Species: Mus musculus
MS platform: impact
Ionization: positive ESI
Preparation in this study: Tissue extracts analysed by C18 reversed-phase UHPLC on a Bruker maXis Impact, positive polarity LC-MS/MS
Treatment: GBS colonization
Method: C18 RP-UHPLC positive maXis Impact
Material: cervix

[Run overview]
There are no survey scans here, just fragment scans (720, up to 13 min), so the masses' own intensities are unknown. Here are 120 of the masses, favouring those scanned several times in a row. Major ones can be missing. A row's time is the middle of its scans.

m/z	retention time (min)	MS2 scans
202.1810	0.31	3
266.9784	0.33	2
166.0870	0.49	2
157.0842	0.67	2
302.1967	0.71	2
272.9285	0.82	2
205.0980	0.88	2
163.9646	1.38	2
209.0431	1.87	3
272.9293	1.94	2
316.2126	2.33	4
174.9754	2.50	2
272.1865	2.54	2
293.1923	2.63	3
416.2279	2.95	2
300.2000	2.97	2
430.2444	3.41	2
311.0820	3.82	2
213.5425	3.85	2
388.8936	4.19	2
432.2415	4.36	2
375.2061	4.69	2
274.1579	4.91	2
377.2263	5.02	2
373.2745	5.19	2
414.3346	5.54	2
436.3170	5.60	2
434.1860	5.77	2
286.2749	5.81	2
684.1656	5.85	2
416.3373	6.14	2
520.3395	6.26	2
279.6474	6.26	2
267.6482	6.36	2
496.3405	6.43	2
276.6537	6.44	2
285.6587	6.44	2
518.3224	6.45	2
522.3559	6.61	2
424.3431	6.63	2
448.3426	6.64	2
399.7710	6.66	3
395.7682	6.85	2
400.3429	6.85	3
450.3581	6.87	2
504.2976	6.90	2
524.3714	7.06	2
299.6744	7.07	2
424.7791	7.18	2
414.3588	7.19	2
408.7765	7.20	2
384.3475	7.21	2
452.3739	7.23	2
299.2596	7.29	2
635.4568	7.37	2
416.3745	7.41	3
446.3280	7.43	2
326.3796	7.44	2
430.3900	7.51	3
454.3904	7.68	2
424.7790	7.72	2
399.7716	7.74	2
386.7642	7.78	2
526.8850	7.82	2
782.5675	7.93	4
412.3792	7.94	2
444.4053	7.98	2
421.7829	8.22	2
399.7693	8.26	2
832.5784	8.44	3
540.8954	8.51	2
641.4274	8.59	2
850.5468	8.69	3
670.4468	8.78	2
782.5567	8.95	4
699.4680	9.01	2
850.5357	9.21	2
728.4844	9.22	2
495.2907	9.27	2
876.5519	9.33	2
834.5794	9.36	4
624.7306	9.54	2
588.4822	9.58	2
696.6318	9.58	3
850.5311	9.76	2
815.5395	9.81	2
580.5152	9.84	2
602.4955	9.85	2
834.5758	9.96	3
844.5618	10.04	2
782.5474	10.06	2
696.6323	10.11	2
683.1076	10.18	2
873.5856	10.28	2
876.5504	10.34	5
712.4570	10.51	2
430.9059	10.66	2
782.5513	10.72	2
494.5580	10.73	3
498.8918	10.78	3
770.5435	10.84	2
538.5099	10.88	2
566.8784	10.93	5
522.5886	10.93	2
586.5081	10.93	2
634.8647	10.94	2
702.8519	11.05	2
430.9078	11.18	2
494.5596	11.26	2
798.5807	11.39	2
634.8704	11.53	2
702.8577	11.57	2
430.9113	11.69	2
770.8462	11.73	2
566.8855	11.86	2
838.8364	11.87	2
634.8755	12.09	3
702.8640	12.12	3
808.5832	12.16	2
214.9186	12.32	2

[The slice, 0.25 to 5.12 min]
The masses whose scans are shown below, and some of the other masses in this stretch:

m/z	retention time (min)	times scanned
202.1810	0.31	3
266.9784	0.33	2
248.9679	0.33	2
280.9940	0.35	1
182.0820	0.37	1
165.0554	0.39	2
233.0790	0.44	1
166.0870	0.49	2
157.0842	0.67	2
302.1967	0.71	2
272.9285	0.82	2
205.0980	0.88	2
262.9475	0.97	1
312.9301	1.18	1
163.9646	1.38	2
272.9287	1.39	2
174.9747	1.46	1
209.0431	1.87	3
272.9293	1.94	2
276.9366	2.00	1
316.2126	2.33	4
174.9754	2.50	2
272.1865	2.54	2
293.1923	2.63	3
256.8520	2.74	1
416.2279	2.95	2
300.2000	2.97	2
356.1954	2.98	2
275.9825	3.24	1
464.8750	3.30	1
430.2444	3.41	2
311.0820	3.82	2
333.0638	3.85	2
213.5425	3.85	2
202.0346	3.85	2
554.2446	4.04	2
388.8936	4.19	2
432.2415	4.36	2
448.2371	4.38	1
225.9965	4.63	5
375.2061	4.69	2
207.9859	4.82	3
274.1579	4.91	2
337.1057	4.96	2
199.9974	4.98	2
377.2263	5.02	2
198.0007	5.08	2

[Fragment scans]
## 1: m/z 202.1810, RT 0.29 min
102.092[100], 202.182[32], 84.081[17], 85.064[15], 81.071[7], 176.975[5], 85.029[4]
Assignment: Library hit: 4-Hydroxy-1-(2-hydroxyethyl)-2,2,6,6-tetramethylpiperidine; C11H23NO2; [M+H]+; CC1(C)CC(O)CC(C)(C)N1CCO. A positional isomer or stereoisomer could give the same spectrum.
Peaks:
  m/z 202.182 precursor
  m/z 102.092 C5H12NO+
  m/z 85.064 C5H9O+
  m/z 84.081 C5H10N+ tetrahydropyridinium (piperidine type)
  m/z 81.071 C6H9+

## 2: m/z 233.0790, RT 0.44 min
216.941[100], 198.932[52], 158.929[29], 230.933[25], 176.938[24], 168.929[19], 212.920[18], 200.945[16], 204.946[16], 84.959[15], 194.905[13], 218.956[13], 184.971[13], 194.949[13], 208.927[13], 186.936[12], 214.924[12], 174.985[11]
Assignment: Likely inorganic or metal-containing ion. Estimated probability 0.80.

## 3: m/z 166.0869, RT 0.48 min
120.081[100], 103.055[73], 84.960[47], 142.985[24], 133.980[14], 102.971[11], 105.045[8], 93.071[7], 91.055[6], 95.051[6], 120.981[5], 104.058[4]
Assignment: Best structure, with high confidence: Phenylalanine, NC(Cc1ccccc1)C(=O)O (C9H11NO2, [M+H]+). Estimated probability 0.90.
Possible structures for C9H11NO2 [M+H]+ (probability):
  Phenylalanine, NC(Cc1ccccc1)C(=O)O: 90%
  other: 10%
Peaks:
  m/z 120.081 C8H10N+ phenylalanine immonium
  m/z 103.055 C8H7+ (loss of CH5NO2)
  m/z 95.051 C6H7O+ (loss of C3H5NO)
  m/z 93.071 C7H9+ (loss of C2H3NO2)
  m/z 91.055 C7H7+ benzyl/tropylium

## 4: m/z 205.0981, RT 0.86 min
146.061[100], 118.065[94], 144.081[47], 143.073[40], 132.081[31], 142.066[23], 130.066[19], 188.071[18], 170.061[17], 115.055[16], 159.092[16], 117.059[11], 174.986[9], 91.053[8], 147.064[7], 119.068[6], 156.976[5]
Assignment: Neutral formula C11H12N2O2 ([M+H]+); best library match Tryptophan, SMILES NC(Cc1c[nH]c2ccccc12)C(=O)O. (Organoheterocyclic compounds > Indoles and derivatives).
Peaks:
  m/z 188.071 C11H10NO2+ (loss of NH3)
  m/z 170.061 C11H8NO+ (loss of H2O + NH3)
  m/z 159.092 C10H11N2+ tryptophan immonium
  m/z 146.061 C9H8NO+ (loss of C2H5NO)
  m/z 144.081 C10H10N+ (loss of CH3NO2)
  m/z 142.066 C10H8N+ (loss of CH5NO2)
  m/z 132.081 C9H10N+ (loss of C2H3NO2)
  m/z 130.066 C9H8N+ indolylmethyl (quinolinium)
  m/z 118.065 C8H8N+ (loss of C3H5NO2)
  m/z 115.055 C9H7+ (loss of C2H6N2O2)
  m/z 91.053 C7H7+

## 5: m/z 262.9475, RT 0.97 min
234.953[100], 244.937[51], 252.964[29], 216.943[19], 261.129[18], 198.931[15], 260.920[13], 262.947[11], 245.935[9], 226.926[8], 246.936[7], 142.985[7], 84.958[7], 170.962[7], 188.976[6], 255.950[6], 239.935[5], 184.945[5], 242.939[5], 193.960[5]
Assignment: Neutral losses: H2O to 244.937, CO to 234.953, CH2O2 to 216.943, CH2O2 + H2O to 198.931.

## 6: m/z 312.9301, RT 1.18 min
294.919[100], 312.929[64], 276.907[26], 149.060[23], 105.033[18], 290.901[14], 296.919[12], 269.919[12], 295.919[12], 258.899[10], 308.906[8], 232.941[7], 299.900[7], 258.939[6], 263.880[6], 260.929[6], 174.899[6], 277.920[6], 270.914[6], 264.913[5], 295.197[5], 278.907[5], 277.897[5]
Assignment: Neutral losses: H2O to 294.919, 3 H2O to 258.899.

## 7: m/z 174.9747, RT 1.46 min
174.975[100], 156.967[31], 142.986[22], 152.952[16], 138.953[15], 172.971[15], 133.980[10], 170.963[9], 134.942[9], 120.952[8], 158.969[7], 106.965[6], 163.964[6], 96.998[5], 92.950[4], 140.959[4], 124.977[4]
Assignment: Likely inorganic or metal-containing ion. Estimated probability 0.80.

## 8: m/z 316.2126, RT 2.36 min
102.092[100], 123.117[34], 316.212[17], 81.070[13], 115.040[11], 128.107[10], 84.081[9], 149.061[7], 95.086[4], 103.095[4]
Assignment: C16H30NO5+; most likely C16H29NO5 as [M+H]+. No structure assigned. Estimated probability 0.91. Class: Fatty Acyls.
Possible structures for C16H29NO5 [M+H]+ (probability):
  COC(=O)CCC(=O)OCCN1C(C)(C)CC(O)CC1(C)C: 11%
  CC1(C)CC(OC(=O)CCCC(=O)O)CC(C)(C)N1CCO (in silico): 3%
  COC(=O)CCC(=O)OC1CC(C)(C)N(CCO)C(C)(C)C1 (in silico): 3%
  other: 83%
Peaks:
  m/z 316.212 precursor
  m/z 149.061 C9H9O2+
  m/z 128.107 C7H14NO+
  m/z 123.117 C9H15+
  m/z 115.040 C5H7O3+
  m/z 102.092 C5H12NO+
  m/z 95.086 C7H11+
  m/z 84.081 C5H10N+
  m/z 81.070 C6H9+

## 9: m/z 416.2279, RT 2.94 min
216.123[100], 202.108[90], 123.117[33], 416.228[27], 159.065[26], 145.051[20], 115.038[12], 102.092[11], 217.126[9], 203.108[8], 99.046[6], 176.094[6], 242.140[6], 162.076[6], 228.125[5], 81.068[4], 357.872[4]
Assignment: C20H34NO8+; most likely C20H33NO8 as [M+H]+. No structure assigned. Estimated probability 0.97.
Possible structures for C20H33NO8 [M+H]+ (probability):
  COC(=O)CCC(=O)OCCN1C(C)(C)CC(OC(=O)CCC(=O)O)CC1(C)C (in silico): 17%
  other: 83%
Peaks:
  m/z 416.228 precursor
  m/z 242.140 C12H20NO4+
  m/z 228.125 C11H18NO4+
  m/z 216.123 C10H18NO4+
  m/z 203.108 C13H15O2+
  m/z 202.108 C9H16NO4+
  m/z 162.076 C6H12NO4+
  m/z 159.065 C7H11O4+
  m/z 145.051 C6H9O4+
  m/z 123.117 C9H15+
  m/z 115.038 C5H7O3+
  m/z 102.092 C5H12NO+

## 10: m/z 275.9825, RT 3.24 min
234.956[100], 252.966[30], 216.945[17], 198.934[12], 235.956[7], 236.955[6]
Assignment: Likely inorganic or metal-containing ion. Estimated probability 0.80.

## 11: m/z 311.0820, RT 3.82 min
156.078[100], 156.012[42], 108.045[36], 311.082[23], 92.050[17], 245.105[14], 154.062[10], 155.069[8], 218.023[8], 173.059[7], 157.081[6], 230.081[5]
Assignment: The ion is C12H15N4O4S+. Estimated probability 1.00. Class: Benzene and substituted derivatives.
Peaks:
  m/z 311.082 precursor
  m/z 245.105 C12H13N4O2+ (loss of H2O2S)
  m/z 218.023 C6H8N3O4S+ (loss of C6H7N)
  m/z 156.078 C6H10N3O2+
  m/z 156.012 C6H6NO2S+
  m/z 154.062 C6H8N3O2+
  m/z 108.045 C6H6NO+
  m/z 92.050 C6H6N+

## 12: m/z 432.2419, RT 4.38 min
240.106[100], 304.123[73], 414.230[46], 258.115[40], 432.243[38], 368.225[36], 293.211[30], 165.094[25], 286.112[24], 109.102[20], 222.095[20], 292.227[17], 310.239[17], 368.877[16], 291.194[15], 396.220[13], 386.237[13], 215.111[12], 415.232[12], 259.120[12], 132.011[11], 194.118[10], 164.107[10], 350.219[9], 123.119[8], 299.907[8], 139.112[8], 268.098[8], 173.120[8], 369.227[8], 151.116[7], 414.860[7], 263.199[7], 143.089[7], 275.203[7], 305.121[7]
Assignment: Candidate ion formulas, none certain: C21H38NO6S+ 0.77. The first would be C21H37NO6S as [M+H]+. Assuming C21H38NO6S+: assigned ions: 414.230 C21H36NO5S+, 396.220 C21H34NO4S+, 386.237 C20H36NO4S+, 368.225 C20H34NO3S+, 310.239 C18H32NO3+, 304.123 C13H22NO5S+, 293.211 C18H29O3+, 292.227 C18H30NO2+, 286.112 C13H20NO4S+, 258.115 C12H20NO3S+, 240.106 C12H18NO2S+, 222.095 C12H16NOS+, 215.111 C11H19O2S+, 194.118 C11H16NO2+, 165.094 C7H17O2S+, 164.107 C10H14NO+, 143.089 C8H15S+, 139.112 C9H15O+, 132.011 C4H6NO2S+, 109.102 C8H13+. Neutral losses: H2O to 414.230, 2 H2O to 396.220, CH2O2 to 386.237, CH2O2 + H2O to 368.225.

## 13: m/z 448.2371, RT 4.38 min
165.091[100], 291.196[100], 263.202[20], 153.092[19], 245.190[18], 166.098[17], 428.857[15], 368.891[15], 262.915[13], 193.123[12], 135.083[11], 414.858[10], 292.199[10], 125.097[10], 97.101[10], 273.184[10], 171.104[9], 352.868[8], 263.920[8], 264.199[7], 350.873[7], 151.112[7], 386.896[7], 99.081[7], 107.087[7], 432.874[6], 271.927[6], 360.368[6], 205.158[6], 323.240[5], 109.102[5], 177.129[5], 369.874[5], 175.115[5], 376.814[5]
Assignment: Small ions: 109.102 C8H13+, 107.087 C8H11+, 97.101 C7H13+.

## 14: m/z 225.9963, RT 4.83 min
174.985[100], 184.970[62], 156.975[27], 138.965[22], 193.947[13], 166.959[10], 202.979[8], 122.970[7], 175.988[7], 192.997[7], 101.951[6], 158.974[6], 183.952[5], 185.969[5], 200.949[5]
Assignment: Likely inorganic or metal-containing ion. Estimated probability 0.80.

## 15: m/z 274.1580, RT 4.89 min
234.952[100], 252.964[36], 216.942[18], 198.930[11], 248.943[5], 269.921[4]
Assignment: Likely inorganic or metal-containing ion. Estimated probability 0.80.

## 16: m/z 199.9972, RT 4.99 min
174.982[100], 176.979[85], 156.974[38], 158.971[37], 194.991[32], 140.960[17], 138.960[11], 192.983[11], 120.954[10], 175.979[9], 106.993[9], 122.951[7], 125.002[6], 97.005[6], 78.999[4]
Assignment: Likely inorganic or metal-containing ion. Estimated probability 0.80.

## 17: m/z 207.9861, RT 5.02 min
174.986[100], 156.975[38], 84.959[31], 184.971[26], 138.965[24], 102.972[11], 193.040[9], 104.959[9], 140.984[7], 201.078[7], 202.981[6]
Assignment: Likely inorganic or metal-containing ion. Estimated probability 0.80.

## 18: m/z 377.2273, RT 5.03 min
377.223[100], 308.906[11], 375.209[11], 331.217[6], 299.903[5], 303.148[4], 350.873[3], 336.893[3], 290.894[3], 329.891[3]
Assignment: Ion formula probably C21H30FN2O3+. A better scan would help confirm this.

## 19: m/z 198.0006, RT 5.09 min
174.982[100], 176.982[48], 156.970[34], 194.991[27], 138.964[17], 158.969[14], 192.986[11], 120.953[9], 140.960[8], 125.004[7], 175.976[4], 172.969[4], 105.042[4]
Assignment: Likely inorganic or metal-containing ion. Estimated probability 0.80.

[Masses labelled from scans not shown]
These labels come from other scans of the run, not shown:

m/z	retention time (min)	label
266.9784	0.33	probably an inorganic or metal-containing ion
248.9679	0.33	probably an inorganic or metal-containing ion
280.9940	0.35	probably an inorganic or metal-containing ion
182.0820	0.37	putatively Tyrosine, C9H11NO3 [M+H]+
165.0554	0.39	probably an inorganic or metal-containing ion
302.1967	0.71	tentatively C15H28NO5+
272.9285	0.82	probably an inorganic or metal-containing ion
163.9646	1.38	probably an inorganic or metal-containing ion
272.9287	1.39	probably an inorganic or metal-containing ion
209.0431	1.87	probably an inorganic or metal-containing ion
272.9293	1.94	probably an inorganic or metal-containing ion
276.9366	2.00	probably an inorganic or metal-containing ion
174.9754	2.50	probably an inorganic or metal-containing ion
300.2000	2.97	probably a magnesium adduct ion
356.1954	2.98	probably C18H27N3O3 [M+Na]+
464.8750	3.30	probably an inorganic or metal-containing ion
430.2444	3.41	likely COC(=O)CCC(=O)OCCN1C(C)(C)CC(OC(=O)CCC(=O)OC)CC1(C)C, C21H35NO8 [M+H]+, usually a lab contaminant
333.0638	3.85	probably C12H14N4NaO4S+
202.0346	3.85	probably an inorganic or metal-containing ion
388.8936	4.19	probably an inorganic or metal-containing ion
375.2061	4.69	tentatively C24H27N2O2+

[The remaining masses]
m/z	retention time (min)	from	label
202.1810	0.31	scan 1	putatively 4-Hydroxy-1-(2-hydroxyethyl)-2,2,6,6-tetramethylpiperidine, C11H23NO2 [M+H]+, usually a lab contaminant
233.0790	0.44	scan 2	probably an inorganic or metal-containing ion
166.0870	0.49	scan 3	Phenylalanine, C9H11NO2 [M+H]+
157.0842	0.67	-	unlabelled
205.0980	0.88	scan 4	putatively Tryptophan, C11H12N2O2 [M+H]+
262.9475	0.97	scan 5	unlabelled
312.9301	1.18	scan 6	unlabelled
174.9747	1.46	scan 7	probably an inorganic or metal-containing ion
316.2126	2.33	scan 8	probably C16H29NO5 [M+H]+
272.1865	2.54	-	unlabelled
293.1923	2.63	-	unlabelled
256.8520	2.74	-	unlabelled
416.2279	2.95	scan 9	probably C20H33NO8 [M+H]+
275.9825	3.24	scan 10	probably an inorganic or metal-containing ion
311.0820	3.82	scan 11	C12H15N4O4S+
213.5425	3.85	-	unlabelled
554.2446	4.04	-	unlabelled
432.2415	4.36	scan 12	unlabelled
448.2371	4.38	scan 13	unlabelled
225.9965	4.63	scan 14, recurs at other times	probably an inorganic or metal-containing ion (perhaps background, or a peak's tail)
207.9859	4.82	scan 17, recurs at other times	probably an inorganic or metal-containing ion (perhaps background, or a peak's tail)
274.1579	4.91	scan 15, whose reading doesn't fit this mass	unlabelled
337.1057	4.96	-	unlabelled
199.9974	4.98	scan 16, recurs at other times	probably an inorganic or metal-containing ion (perhaps background, or a peak's tail)
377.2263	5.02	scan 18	tentatively C21H30FN2O3+
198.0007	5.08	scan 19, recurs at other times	probably an inorganic or metal-containing ion (perhaps background, or a peak's tail)